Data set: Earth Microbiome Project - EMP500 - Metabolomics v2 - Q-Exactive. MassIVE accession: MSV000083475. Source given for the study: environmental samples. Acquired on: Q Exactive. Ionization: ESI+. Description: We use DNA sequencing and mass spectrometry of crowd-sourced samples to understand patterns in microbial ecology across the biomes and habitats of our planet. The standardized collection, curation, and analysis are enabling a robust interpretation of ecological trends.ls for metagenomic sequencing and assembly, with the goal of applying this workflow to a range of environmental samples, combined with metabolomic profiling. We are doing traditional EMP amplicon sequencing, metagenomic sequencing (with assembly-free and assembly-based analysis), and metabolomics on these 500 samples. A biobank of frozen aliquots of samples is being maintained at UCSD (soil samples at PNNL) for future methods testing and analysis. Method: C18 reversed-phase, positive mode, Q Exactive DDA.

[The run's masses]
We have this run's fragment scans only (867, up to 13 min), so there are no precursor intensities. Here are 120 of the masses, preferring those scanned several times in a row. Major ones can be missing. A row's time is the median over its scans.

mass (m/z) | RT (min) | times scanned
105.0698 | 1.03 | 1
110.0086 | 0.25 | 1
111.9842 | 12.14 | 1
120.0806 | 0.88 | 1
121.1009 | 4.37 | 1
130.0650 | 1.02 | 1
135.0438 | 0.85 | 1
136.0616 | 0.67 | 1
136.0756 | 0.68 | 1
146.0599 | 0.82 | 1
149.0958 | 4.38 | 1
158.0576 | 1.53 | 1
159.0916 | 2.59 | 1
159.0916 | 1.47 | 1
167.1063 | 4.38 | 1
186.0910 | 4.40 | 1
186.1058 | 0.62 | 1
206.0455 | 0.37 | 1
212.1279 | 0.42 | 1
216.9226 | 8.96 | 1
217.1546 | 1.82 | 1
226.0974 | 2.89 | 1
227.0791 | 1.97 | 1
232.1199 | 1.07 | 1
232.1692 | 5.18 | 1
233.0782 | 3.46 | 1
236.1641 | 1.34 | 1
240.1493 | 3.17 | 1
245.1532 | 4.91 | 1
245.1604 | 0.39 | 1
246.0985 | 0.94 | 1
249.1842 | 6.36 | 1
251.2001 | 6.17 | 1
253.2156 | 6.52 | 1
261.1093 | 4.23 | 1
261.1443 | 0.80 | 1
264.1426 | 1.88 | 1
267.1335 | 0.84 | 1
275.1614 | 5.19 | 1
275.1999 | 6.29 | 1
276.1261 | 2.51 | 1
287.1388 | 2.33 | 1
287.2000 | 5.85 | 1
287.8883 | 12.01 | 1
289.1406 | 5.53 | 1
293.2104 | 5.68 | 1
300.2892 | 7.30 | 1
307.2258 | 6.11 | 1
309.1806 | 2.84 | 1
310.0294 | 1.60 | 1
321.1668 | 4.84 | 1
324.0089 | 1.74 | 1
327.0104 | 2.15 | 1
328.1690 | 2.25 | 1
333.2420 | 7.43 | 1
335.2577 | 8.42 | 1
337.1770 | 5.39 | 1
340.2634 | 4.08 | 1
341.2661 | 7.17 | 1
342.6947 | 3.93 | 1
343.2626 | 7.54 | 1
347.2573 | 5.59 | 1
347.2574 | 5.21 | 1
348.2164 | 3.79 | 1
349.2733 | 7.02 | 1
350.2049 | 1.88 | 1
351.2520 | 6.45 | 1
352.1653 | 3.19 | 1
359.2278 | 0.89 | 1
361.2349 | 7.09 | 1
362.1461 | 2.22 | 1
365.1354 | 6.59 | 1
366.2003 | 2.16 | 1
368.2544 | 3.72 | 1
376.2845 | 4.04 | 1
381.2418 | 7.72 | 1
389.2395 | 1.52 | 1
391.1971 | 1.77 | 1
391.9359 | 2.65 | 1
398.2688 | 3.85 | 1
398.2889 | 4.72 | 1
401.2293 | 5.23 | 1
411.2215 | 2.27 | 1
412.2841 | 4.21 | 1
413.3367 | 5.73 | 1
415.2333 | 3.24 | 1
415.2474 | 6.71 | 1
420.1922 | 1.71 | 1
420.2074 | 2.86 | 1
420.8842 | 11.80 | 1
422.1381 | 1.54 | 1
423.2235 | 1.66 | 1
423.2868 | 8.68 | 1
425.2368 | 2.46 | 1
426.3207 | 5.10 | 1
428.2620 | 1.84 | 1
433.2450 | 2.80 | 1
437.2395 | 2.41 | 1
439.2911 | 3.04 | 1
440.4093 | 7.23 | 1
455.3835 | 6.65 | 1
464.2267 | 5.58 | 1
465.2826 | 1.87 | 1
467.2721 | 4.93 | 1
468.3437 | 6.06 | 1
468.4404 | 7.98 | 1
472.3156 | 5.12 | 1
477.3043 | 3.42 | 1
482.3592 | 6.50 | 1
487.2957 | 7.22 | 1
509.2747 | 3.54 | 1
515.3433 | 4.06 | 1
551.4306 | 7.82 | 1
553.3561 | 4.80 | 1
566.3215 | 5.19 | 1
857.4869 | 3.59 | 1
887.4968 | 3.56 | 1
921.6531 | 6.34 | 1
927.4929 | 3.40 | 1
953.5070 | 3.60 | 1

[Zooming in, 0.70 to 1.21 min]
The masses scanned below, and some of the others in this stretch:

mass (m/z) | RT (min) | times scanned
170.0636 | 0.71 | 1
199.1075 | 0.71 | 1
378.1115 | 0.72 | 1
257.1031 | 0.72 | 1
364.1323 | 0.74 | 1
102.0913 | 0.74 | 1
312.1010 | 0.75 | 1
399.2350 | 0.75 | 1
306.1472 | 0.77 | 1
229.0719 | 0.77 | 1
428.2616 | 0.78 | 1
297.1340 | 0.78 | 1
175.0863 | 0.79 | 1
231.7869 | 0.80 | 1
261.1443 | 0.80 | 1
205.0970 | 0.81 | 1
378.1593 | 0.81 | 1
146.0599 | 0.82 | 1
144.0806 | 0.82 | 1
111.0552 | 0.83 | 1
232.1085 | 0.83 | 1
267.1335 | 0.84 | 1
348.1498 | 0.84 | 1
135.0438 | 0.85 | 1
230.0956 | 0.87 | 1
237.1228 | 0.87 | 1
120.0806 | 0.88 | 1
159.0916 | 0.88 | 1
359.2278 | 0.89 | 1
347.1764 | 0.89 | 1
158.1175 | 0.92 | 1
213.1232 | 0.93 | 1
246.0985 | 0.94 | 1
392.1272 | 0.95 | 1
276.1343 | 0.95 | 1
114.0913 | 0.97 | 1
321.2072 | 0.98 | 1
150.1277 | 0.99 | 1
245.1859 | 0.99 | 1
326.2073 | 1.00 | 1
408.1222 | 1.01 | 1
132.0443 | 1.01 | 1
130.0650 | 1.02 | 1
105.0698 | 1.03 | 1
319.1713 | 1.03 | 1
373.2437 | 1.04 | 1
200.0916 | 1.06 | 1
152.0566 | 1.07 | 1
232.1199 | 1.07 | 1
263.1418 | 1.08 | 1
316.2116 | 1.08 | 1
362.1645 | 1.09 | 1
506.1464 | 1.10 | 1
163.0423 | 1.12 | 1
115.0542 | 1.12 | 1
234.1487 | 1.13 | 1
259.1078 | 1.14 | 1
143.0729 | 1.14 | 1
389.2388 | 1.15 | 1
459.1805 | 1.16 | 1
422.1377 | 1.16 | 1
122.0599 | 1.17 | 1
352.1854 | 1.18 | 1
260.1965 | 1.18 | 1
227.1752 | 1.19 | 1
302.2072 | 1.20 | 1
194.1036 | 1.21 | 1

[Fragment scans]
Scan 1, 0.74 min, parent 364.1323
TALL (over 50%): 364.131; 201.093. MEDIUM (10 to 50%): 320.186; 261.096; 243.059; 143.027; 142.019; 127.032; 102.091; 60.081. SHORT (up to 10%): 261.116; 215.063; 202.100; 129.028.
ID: Best ion formula, uncertain: C17H22N3O4S+. Confidence 0.70.
Assigned peaks: m/z 60.081 C3H10N+; m/z 102.091 C5H12NO+; m/z 127.032 C5H7N2S+; m/z 142.019 C5H6N2OS+•; m/z 143.027 C5H7N2OS+; m/z 202.100 C8H16N3OS+; m/z 215.063 C12H11N2S+; m/z 243.059 C13H11N2OS+; m/z 364.131 C17H22N3O4S+ precursor

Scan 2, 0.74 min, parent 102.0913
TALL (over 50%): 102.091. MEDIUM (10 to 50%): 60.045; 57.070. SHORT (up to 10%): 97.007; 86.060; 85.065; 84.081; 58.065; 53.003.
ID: Ion formula C5H12NO+; adduct and structure open. Confidence 1.00.
Assigned peaks: m/z 57.070 C4H9+ (loss of CH3NO); m/z 60.045 C2H6NO+ (loss of C3H6); m/z 85.065 C5H9O+ (loss of NH3); m/z 102.091 C5H12NO+ precursor

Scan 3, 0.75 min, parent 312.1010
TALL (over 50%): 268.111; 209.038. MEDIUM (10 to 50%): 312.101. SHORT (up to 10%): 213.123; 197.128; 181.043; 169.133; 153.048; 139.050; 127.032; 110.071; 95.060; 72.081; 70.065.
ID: Ion formula C13H18N3O4S+; adduct and structure open. Confidence 0.95.
Assigned peaks: m/z 70.065 C4H8N+; m/z 181.043 C8H9N2OS+; m/z 209.038 C9H9N2O2S+; m/z 213.123 C10H17N2O3+ (loss of C3HNOS); m/z 268.111 C12H18N3O2S+ (loss of CO2); m/z 312.101 C13H18N3O4S+ precursor

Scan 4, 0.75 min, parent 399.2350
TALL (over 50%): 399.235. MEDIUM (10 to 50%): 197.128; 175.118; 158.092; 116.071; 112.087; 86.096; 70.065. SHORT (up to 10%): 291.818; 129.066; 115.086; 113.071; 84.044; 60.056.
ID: C17H31N6O5+; most likely C17H30N6O5 as [M+H]+. No structure assigned. Confidence 0.97. Class: Polypeptides.
Assigned peaks: m/z 70.065 C4H8N+; m/z 84.044 C4H6NO+; m/z 86.096 C5H12N+; m/z 112.087 C5H10N3+; m/z 113.071 C5H9N2O+; m/z 115.086 C5H11N2O+; m/z 116.071 C5H10NO2+; m/z 129.066 C5H9N2O2+; m/z 158.092 C6H12N3O2+; m/z 175.118 C6H15N4O2+; m/z 197.128 C10H17N2O2+; m/z 399.235 C17H31N6O5+ precursor
Candidates for C17H30N6O5 [M+H]+, with the chance of each: CC(C)CC(NC(=O)C1CCC(=O)N1)C(=O)NC(CCCN=C(N)N)C(=O)O: 0.45; Pyroglutamylisoleucylarginine, CCC(C)C(NC(=O)C1CCC(=O)N1)C(=O)NC(CCCN=C(N)N)C(=O)O: 0.12; none of these: 0.43

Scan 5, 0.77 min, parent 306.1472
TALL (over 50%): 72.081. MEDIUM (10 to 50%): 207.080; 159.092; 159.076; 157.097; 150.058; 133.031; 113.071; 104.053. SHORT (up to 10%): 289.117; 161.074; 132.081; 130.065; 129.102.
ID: Best ion formula, uncertain: C15H20N3O4+. Confidence 0.64.
Assigned peaks: m/z 72.081 C4H10N+; m/z 113.071 C5H9N2O+; m/z 129.102 C6H13N2O+; m/z 130.065 C9H8N+; m/z 132.081 C9H10N+; m/z 157.097 C7H13N2O2+; m/z 159.076 C6H11N2O3+; m/z 159.092 C10H11N2+; m/z 207.080 C13H9N3+•; m/z 289.117 C15H17N2O4+ (loss of NH3)

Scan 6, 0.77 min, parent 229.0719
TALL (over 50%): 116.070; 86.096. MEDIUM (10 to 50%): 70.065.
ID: Ion formula C11H9N4O2+; adduct and structure open. This scan alone may not settle the call.

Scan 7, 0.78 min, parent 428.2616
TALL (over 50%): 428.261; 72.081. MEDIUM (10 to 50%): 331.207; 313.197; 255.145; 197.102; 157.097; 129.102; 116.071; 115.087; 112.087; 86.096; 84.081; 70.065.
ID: C18H34N7O5+; most likely C18H33N7O5 as [M+H]+. No structure assigned. Confidence 0.82.
Assigned peaks: m/z 70.065 C4H8N+; m/z 72.081 C4H10N+; m/z 84.081 C5H10N+; m/z 86.096 C5H12N+; m/z 112.087 C5H10N3+; m/z 115.087 C5H11N2O+; m/z 116.071 C5H10NO2+; m/z 129.102 C6H13N2O+; m/z 157.097 C7H13N2O2+; m/z 197.102 C8H13N4O2+; m/z 255.145 C11H19N4O3+; m/z 313.197 C13H25N6O3+; m/z 331.207 C13H27N6O4+ (loss of C5H7NO); m/z 428.261 C18H34N7O5+ precursor
Candidates for C18H33N7O5 [M+H]+, with the chance of each: CC(C)C(N)C(=O)NCC(=O)NC(CCCNC(=N)N)C(=O)N1CCCC1C(=O)O (in silico): 0.10; none of these: 0.90

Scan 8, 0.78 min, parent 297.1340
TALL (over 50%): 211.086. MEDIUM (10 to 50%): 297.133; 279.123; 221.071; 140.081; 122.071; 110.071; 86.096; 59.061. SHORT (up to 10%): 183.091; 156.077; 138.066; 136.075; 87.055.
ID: C16H17N4O2+; most likely C16H16N4O2 as [M+H]+. No structure assigned. Confidence 0.77.
Assigned peaks: m/z 59.061 C2H7N2+; m/z 87.055 C3H7N2O+; m/z 110.071 C5H8N3+; m/z 122.071 C6H8N3+; m/z 136.075 C8H10NO+; m/z 138.066 C6H8N3O+; m/z 140.081 C6H10N3O+; m/z 156.077 C6H10N3O2+; m/z 183.091 C12H11N2+; m/z 211.086 C13H11N2O+ (loss of C3H6N2O); m/z 221.071 C14H9N2O+ (loss of C2H8N2O); m/z 279.123 C16H15N4O+ (loss of H2O); m/z 297.133 C16H17N4O2+ precursor

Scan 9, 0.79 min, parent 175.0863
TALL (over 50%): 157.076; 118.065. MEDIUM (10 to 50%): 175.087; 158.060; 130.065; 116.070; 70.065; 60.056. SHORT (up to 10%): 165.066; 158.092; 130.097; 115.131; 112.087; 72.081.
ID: Tentatively 2-amino-1-(1H-indol-3-yl)ethanone, NCC(=O)c1c[nH]c2ccccc12 (C10H10N2O, [M+H]+). Confidence 0.67.
Assigned peaks: m/z 70.065 C4H8N+; m/z 118.065 C8H8N+ (loss of C2H3NO); m/z 130.065 C9H8N+ (loss of CH3NO); m/z 157.076 C10H9N2+ (loss of H2O); m/z 158.060 C10H8NO+ (loss of NH3); m/z 175.087 C10H11N2O+ precursor
Candidates for C10H10N2O [M+H]+, with the chance of each: 2-amino-1-(1H-indol-3-yl)ethanone, NCC(=O)c1c[nH]c2ccccc12: 0.67; none of these: 0.33

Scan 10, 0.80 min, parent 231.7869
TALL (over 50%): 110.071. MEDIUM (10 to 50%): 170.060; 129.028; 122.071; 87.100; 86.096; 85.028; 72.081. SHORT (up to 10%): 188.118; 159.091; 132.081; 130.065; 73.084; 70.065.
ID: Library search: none. No confident formula.

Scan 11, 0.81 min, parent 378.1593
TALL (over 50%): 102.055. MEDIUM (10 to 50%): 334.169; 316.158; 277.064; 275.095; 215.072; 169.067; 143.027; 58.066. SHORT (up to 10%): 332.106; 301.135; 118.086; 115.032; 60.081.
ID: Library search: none. No confident formula. Losses from the precursor: CO2 to 334.169. By mass alone: 118.086 C5H12NO2+, 102.055 C4H8NO2+, 60.081 C3H10N+, 58.066 C3H8N+.

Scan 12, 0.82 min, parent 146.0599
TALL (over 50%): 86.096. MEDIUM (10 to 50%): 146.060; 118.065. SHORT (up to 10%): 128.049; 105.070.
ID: Ion formula C9H8NO+; adduct and structure open. Possibly formed in the source. Some main peaks are unassigned, so the spectrum may be mixed.

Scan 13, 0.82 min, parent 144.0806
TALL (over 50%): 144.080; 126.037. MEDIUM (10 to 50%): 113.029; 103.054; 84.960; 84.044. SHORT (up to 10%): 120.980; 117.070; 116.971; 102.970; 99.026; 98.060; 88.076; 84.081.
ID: Best ion formula, uncertain: C10H10N+. Possibly formed in the source.

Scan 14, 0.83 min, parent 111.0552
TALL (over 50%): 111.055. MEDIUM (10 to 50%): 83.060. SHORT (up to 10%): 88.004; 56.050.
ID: [M+H]+ of C5H6N2O: 1-Acetylimidazole, CC(=O)n1ccnc1. Confidence 0.96. Class: Azoles.
Assigned peaks: m/z 56.050 C3H6N+ (loss of C2HNO); m/z 83.060 C4H7N2+ (loss of CO); m/z 111.055 C5H7N2O+ precursor
Candidates for C5H6N2O [M+H]+, with the chance of each: 1-Acetylimidazole, CC(=O)n1ccnc1: 0.96; none of these: 0.04

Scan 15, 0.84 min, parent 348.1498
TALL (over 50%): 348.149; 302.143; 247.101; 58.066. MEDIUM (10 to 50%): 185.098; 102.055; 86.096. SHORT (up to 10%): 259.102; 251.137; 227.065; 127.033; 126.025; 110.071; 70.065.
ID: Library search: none. No confident formula. By mass alone: 110.071 C5H8N3+, 102.055 C4H8NO2+, 86.096 C5H12N+, 70.065 C4H8N+, 58.066 C3H8N+. Commonly read as 86.096 (leucine or isoleucine immonium), though other structures fit.

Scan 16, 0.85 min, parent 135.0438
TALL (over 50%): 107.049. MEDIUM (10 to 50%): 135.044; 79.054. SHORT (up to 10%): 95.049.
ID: Ion formula C8H7O2+; adduct and structure open. Confidence 1.00.
Assigned peaks: m/z 79.054 C6H7+ (loss of C2O2); m/z 107.049 C7H7O+ (loss of CO); m/z 135.044 C8H7O2+ precursor

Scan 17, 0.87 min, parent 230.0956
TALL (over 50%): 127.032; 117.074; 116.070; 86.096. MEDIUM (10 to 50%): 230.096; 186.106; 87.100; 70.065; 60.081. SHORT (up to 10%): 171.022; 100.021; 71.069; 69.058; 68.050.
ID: Best ion formula, uncertain: C9H16N3O2S+. Confidence 0.70.
Assigned peaks: m/z 60.081 C3H10N+; m/z 70.065 C4H8N+; m/z 86.096 C5H12N+; m/z 100.021 C4H6NS+; m/z 116.070 C5H10NO2+; m/z 117.074 C6H13S+; m/z 127.032 C5H7N2S+; m/z 186.106 C8H16N3S+ (loss of CO2); m/z 230.096 C9H16N3O2S+ precursor

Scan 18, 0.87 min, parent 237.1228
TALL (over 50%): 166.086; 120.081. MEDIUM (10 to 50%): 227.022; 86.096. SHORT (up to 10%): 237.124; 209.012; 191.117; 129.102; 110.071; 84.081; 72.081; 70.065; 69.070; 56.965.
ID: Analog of Glycyl-L-phenylalanine (NCC(=O)NC(Cc1ccccc1)C(=O)O); mass difference +14.0157, +CH2. (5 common, 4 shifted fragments) That gives C12H16N2O3 ([M+H]+). The scaffold is a hypothesis.
Assigned peaks: m/z 69.070 C5H9+; m/z 70.065 C4H8N+; m/z 72.081 C4H10N+; m/z 84.081 C5H10N+; m/z 86.096 C5H12N+; m/z 120.081 C8H10N+; m/z 129.102 C6H13N2O+; m/z 166.086 C9H12NO2+ (loss of C3H5NO); m/z 191.117 C11H15N2O+ (loss of CH2O2); m/z 237.124 C12H17N2O3+ precursor

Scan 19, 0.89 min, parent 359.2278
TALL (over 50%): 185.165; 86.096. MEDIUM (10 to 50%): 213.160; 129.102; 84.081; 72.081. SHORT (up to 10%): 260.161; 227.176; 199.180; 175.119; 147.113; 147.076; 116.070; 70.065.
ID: C16H31N4O5+; most likely C16H30N4O5 as [M+H]+. No structure assigned. Confidence 0.97. Class: Polypeptides.
Assigned peaks: m/z 70.065 C4H8N+; m/z 72.081 C4H10N+; m/z 84.081 C5H10N+; m/z 86.096 C5H12N+; m/z 116.070 C5H10NO2+; m/z 129.102 C6H13N2O+; m/z 147.076 C5H11N2O3+; m/z 185.165 C10H21N2O+; m/z 199.180 C11H23N2O+; m/z 213.160 C11H21N2O2+

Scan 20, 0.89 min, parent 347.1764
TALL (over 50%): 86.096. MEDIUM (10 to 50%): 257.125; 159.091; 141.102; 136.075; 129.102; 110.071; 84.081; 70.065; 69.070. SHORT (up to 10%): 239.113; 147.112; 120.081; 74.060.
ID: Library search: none. No confident formula. By mass alone: 159.091 C10H11N2+, 147.112 C6H15N2O2+, 141.102 C7H13N2O+, 136.075 C8H10NO+, 129.102 C6H13N2O+, 120.081 C8H10N+, 110.071 C5H8N3+, 86.096 C5H12N+, 84.081 C5H10N+, 74.060 C3H8NO+, 70.065 C4H8N+, 69.070 C5H9+. Commonly read as 110.071 (histidine immonium), 86.096 (leucine or isoleucine immonium), 84.081 (lysine or pipecolate immonium), though other structures fit.

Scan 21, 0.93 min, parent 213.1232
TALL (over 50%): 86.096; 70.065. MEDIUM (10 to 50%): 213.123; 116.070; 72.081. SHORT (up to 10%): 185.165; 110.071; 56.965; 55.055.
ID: C10H17N2O3+; most likely C10H16N2O3 as [M+H]+. No structure assigned. Confidence 0.76. Class: Carboxylic acids and derivatives.
Assigned peaks: m/z 70.065 C4H8N+; m/z 72.081 C4H10N+; m/z 86.096 C5H12N+; m/z 116.070 C5H10NO2+ (loss of C5H7NO); m/z 213.123 C10H17N2O3+ precursor
Candidates for C10H16N2O3 [M+H]+, with the chance of each: Pro-Pro, O=C(O)C1CCCN1C(=O)C1CCCN1: 0.38; none of these: 0.62

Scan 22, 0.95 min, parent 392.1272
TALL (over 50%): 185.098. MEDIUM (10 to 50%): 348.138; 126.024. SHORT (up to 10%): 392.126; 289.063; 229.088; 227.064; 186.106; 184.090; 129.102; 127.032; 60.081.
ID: C18H22N3O5S+ fits the precursor's mass; [M+H]+ of C18H21N3O5S. Structure not assigned.
Assigned peaks: m/z 60.081 C3H10N+; m/z 126.024 C5H6N2S+•; m/z 127.032 C5H7N2S+; m/z 184.090 C8H14N3S+; m/z 186.106 C8H16N3S+; m/z 227.064 C13H11N2S+; m/z 289.063 C14H13N2O3S+; m/z 348.138 C17H22N3O3S+ (loss of CO2); m/z 392.126 C18H22N3O5S+ precursor

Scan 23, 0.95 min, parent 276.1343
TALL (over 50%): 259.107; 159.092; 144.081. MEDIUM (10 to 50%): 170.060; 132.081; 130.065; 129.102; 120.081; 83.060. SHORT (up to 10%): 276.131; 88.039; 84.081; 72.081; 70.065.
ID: [M+H]+ of C14H17N3O3; a weak lead is tryptophylalanine, CC(NC(=O)C(N)Cc1c[nH]c2ccccc12)C(=O)O or something close to it. Confidence 0.63. Class: Carboxylic acids and derivatives.
Assigned peaks: m/z 70.065 C4H8N+; m/z 72.081 C4H10N+; m/z 83.060 C4H7N2+; m/z 84.081 C5H10N+; m/z 88.039 C3H6NO2+; m/z 120.081 C8H10N+; m/z 129.102 C6H13N2O+; m/z 130.065 C9H8N+; m/z 132.081 C9H10N+; m/z 144.081 C10H10N+; m/z 159.092 C10H11N2+; m/z 170.060 C11H8NO+; m/z 259.107 C14H15N2O3+ (loss of NH3); m/z 276.131 C14H18N3O3+ precursor

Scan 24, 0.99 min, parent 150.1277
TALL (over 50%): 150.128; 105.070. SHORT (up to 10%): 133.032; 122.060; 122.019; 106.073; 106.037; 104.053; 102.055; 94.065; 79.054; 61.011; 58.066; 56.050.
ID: Ion formula C10H16N+; adduct and structure open. Confidence 1.00. Class: Benzene and substituted derivatives.
Assigned peaks: m/z 56.050 C3H6N+ (loss of C7H10); m/z 58.066 C3H8N+ (loss of C7H8); m/z 105.070 C8H9+ (loss of C2H7N); m/z 150.128 C10H16N+ precursor

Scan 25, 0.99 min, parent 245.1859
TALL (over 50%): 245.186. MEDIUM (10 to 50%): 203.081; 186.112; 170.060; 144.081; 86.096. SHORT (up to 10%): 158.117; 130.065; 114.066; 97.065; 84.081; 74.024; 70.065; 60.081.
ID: Ion formula C12H25N2O3+; adduct and structure open. This scan alone may not settle the call.

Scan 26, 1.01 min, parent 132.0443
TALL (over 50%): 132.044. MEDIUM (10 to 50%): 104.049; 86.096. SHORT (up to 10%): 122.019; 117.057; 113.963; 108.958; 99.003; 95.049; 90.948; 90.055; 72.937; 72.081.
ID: Best ion formula, uncertain: C8H6NO+. Possibly formed in the source.

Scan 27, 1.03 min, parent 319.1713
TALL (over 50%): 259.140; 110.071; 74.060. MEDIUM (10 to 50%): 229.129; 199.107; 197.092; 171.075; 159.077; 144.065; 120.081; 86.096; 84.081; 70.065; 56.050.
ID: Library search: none. No confident formula. By mass alone: 110.071 C5H8N3+, 86.096 C5H12N+, 84.081 C5H10N+, 74.060 C3H8NO+, 70.065 C4H8N+, 56.050 C3H6N+. Commonly read as 110.071 (histidine immonium), 86.096 (leucine or isoleucine immonium), 84.081 (lysine or pipecolate immonium), though other structures fit.

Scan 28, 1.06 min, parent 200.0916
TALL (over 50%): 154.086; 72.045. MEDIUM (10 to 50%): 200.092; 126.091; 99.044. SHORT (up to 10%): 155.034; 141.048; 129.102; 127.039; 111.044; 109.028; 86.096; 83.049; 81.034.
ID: C9H14NO4+; most likely C9H13NO4 as [M+H]+. No structure assigned. Confidence 0.71.
Assigned peaks: m/z 72.045 C3H6NO+; m/z 81.034 C5H5O+; m/z 83.049 C5H7O+; m/z 86.096 C5H12N+; m/z 99.044 C5H7O2+; m/z 109.028 C6H5O2+ (loss of C3H9NO2); m/z 111.044 C6H7O2+ (loss of C3H7NO2); m/z 126.091 C7H12NO+ (loss of C2H2O3); m/z 127.039 C6H7O3+ (loss of C3H7NO); m/z 154.086 C8H12NO2+ (loss of CH2O2); m/z 155.034 C7H7O4+ (loss of C2H7N); m/z 200.092 C9H14NO4+ precursor

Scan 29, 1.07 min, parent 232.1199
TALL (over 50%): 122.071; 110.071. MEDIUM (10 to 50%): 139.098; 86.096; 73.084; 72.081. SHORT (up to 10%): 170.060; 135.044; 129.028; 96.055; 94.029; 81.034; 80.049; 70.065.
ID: Tentatively Nc1ncc(C=CCNC(=O)c2ccc[nH]2)[nH]1 (C11H13N5O, [M+H]+). Confidence 0.51.
Assigned peaks: m/z 70.065 C4H8N+; m/z 72.081 C4H10N+; m/z 80.049 C5H6N+; m/z 81.034 C5H5O+; m/z 110.071 C5H8N3+; m/z 122.071 C6H8N3+; m/z 139.098 C6H11N4+ (loss of C5H3NO)
Candidates for C11H13N5O [M+H]+, with the chance of each: Nc1ncc(C=CCNC(=O)c2ccc[nH]2)[nH]1: 0.51; none of these: 0.49

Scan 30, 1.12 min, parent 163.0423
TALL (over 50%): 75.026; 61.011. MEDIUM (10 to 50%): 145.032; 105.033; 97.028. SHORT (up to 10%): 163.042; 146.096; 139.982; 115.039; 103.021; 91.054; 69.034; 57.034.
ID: Ion formula C6H11O3S+; adduct and structure open. Confidence 1.00.
Assigned peaks: m/z 61.011 C2H5S+; m/z 69.034 C4H5O+ (loss of C2H6O2S); m/z 75.026 C3H7S+ (loss of C3H4O3); m/z 97.028 C5H5O2+; m/z 103.021 C4H7OS+ (loss of C2H4O2); m/z 145.032 C6H9O2S+ (loss of H2O); m/z 163.042 C6H11O3S+ precursor

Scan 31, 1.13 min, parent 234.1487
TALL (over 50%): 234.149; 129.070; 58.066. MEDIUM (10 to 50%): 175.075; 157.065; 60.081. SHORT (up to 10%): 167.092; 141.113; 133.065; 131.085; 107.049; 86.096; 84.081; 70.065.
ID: Ion formula C14H20NO2+; adduct and structure open. Confidence 1.00.
Assigned peaks: m/z 58.066 C3H8N+; m/z 60.081 C3H10N+; m/z 70.065 C4H8N+; m/z 84.081 C5H10N+; m/z 86.096 C5H12N+; m/z 107.049 C7H7O+; m/z 129.070 C10H9+; m/z 131.085 C10H11+; m/z 133.065 C9H9O+; m/z 157.065 C11H9O+; m/z 175.075 C11H11O2+ (loss of C3H9N); m/z 234.149 C14H20NO2+ precursor

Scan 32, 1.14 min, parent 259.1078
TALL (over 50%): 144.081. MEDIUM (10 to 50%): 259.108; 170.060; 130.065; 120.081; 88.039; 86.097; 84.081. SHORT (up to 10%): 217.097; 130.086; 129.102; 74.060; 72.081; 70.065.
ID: Ion formula C14H15N2O3+; adduct and structure open. Confidence 0.99.
Assigned peaks: m/z 70.065 C4H8N+; m/z 72.081 C4H10N+; m/z 74.060 C3H8NO+; m/z 84.081 C5H10N+; m/z 88.039 C3H6NO2+; m/z 120.081 C8H10N+; m/z 130.065 C9H8N+; m/z 144.081 C10H10N+; m/z 170.060 C11H8NO+ (loss of C3H7NO2); m/z 217.097 C12H13N2O2+ (loss of C2H2O); m/z 259.108 C14H15N2O3+ precursor

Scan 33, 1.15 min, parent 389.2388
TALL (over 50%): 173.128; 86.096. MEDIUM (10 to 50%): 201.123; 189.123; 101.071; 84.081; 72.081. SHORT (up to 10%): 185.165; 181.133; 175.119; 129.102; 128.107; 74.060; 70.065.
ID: C17H33N4O6+; most likely C17H32N4O6 as [M+H]+. No structure assigned. Confidence 0.97. Class: Polypeptides.
Assigned peaks: m/z 70.065 C4H8N+; m/z 72.081 C4H10N+; m/z 74.060 C3H8NO+; m/z 84.081 C5H10N+; m/z 86.096 C5H12N+; m/z 101.071 C4H9N2O+; m/z 128.107 C7H14NO+; m/z 129.102 C6H13N2O+; m/z 173.128 C8H17N2O2+; m/z 181.133 C10H17N2O+; m/z 185.165 C10H21N2O+; m/z 189.123 C8H17N2O3+; m/z 201.123 C9H17N2O3+

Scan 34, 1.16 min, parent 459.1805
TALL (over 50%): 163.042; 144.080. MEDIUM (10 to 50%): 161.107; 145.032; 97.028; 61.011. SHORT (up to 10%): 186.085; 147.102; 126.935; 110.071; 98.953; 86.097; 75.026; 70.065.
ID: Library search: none. Tentative formulas, best first: C21H27N6O4S+, score 0.41. By mass alone: 161.107 C10H13N2+, 144.080 C10H10N+, 110.071 C5H8N3+, 97.028 C5H5O2+, 86.097 C5H12N+, 70.065 C4H8N+.

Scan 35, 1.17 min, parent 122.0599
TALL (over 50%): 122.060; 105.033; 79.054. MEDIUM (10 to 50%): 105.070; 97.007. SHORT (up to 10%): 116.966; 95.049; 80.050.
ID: Ion formula C7H8NO+; adduct and structure open. Confidence 1.00. Class: Benzene and substituted derivatives.
Assigned peaks: m/z 79.054 C6H7+ (loss of HNCO); m/z 80.050 C5H6N+ (loss of C2H2O); m/z 95.049 C6H7O+ (loss of HCN); m/z 105.033 C7H5O+ (loss of NH3); m/z 122.060 C7H8NO+ precursor

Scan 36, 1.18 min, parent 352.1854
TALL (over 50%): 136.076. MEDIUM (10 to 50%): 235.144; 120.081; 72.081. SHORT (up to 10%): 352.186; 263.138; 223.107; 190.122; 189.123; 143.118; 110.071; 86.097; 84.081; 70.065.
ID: C17H26N3O5+; most likely C17H25N3O5 as [M+H]+. No structure assigned. Confidence 0.98.
Assigned peaks: m/z 70.065 C4H8N+; m/z 72.081 C4H10N+; m/z 86.097 C5H12N+; m/z 110.071 C5H8N3+; m/z 120.081 C8H10N+; m/z 136.076 C8H10NO+; m/z 143.118 C7H15N2O+; m/z 189.123 C8H17N2O3+; m/z 235.144 C13H19N2O2+; m/z 263.138 C14H19N2O3+ (loss of C3H7NO2); m/z 352.186 C17H26N3O5+ precursor
Candidates for C17H25N3O5 [M+H]+, with the chance of each: Tyr-Val-Ala, CC(NC(=O)C(NC(=O)C(N)Cc1ccc(O)cc1)C(C)C)C(=O)O: 0.07; Tyr-Ala-Val, CC(NC(=O)C(N)Cc1ccc(O)cc1)C(=O)NC(C(=O)O)C(C)C: 0.06; none of these: 0.87

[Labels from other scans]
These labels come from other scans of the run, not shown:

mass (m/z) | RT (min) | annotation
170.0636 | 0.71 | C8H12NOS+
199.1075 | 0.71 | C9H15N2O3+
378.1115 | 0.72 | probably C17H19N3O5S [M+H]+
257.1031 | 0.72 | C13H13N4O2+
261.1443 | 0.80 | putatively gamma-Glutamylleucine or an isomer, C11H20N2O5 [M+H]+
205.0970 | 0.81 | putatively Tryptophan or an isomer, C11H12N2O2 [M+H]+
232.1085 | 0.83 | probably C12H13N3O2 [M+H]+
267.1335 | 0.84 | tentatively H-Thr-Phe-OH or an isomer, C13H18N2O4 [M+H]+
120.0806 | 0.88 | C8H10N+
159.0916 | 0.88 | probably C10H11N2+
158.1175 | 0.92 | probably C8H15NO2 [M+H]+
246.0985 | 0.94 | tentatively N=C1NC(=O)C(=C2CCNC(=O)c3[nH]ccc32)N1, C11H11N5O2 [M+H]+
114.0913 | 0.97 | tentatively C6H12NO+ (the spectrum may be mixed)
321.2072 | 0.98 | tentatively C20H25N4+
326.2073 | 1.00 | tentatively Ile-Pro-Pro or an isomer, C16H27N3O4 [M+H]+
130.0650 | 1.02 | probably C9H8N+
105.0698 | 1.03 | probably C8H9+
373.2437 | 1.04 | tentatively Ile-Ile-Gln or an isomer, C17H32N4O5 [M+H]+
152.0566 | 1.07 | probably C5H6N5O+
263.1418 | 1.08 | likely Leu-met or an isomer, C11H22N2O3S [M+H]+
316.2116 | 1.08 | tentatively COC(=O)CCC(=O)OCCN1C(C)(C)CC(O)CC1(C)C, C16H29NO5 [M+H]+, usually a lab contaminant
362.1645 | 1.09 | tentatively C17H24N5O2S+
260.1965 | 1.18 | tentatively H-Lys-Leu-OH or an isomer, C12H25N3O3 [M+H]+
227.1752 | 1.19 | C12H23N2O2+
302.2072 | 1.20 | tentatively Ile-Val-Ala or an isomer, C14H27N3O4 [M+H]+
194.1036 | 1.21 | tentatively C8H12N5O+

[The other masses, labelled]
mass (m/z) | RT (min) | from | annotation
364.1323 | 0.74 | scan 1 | tentatively C17H22N3O4S+
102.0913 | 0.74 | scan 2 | C5H12NO+
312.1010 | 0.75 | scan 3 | C13H18N3O4S+
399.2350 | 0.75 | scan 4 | probably C17H30N6O5 [M+H]+
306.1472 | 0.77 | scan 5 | tentatively C15H20N3O4+
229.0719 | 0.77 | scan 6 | probably C11H9N4O2+
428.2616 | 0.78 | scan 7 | probably C18H33N7O5 [M+H]+
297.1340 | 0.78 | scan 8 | probably C16H16N4O2 [M+H]+
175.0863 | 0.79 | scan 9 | tentatively 2-amino-1-(1H-indol-3-yl)ethanone, C10H10N2O [M+H]+
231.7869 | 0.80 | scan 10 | unknown
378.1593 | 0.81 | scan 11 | unknown
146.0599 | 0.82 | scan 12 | probably C9H8NO+ (the spectrum may be mixed)
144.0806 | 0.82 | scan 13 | tentatively C10H10N+
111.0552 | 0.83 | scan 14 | 1-Acetylimidazole, C5H6N2O [M+H]+
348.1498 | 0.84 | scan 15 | unknown
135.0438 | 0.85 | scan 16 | C8H7O2+
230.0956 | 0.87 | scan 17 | tentatively C9H16N3O2S+
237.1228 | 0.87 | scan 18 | probably C12H16N2O3 [M+H]+
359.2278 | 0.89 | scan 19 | probably C16H30N4O5 [M+H]+
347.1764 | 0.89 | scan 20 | unknown
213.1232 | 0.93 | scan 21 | probably C10H16N2O3 [M+H]+
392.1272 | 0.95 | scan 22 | probably C18H21N3O5S [M+H]+
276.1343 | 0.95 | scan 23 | tentatively tryptophylalanine or an isomer, C14H17N3O3 [M+H]+
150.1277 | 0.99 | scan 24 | C10H16N+
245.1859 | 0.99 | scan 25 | probably C12H25N2O3+
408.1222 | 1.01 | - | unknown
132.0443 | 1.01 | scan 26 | tentatively C8H6NO+
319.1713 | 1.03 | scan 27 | unknown
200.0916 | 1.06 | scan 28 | probably C9H13NO4 [M+H]+
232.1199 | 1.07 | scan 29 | tentatively Nc1ncc(C=CCNC(=O)c2ccc[nH]2)[nH]1, C11H13N5O [M+H]+
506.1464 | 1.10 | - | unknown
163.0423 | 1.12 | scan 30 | C6H11O3S+
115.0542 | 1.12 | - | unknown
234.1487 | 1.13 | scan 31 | C14H20NO2+
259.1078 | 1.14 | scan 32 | C14H15N2O3+
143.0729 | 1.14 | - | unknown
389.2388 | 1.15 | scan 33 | probably C17H32N4O6 [M+H]+
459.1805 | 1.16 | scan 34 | unknown
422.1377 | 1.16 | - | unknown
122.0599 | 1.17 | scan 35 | C7H8NO+
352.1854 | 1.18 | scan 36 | probably C17H25N3O5 [M+H]+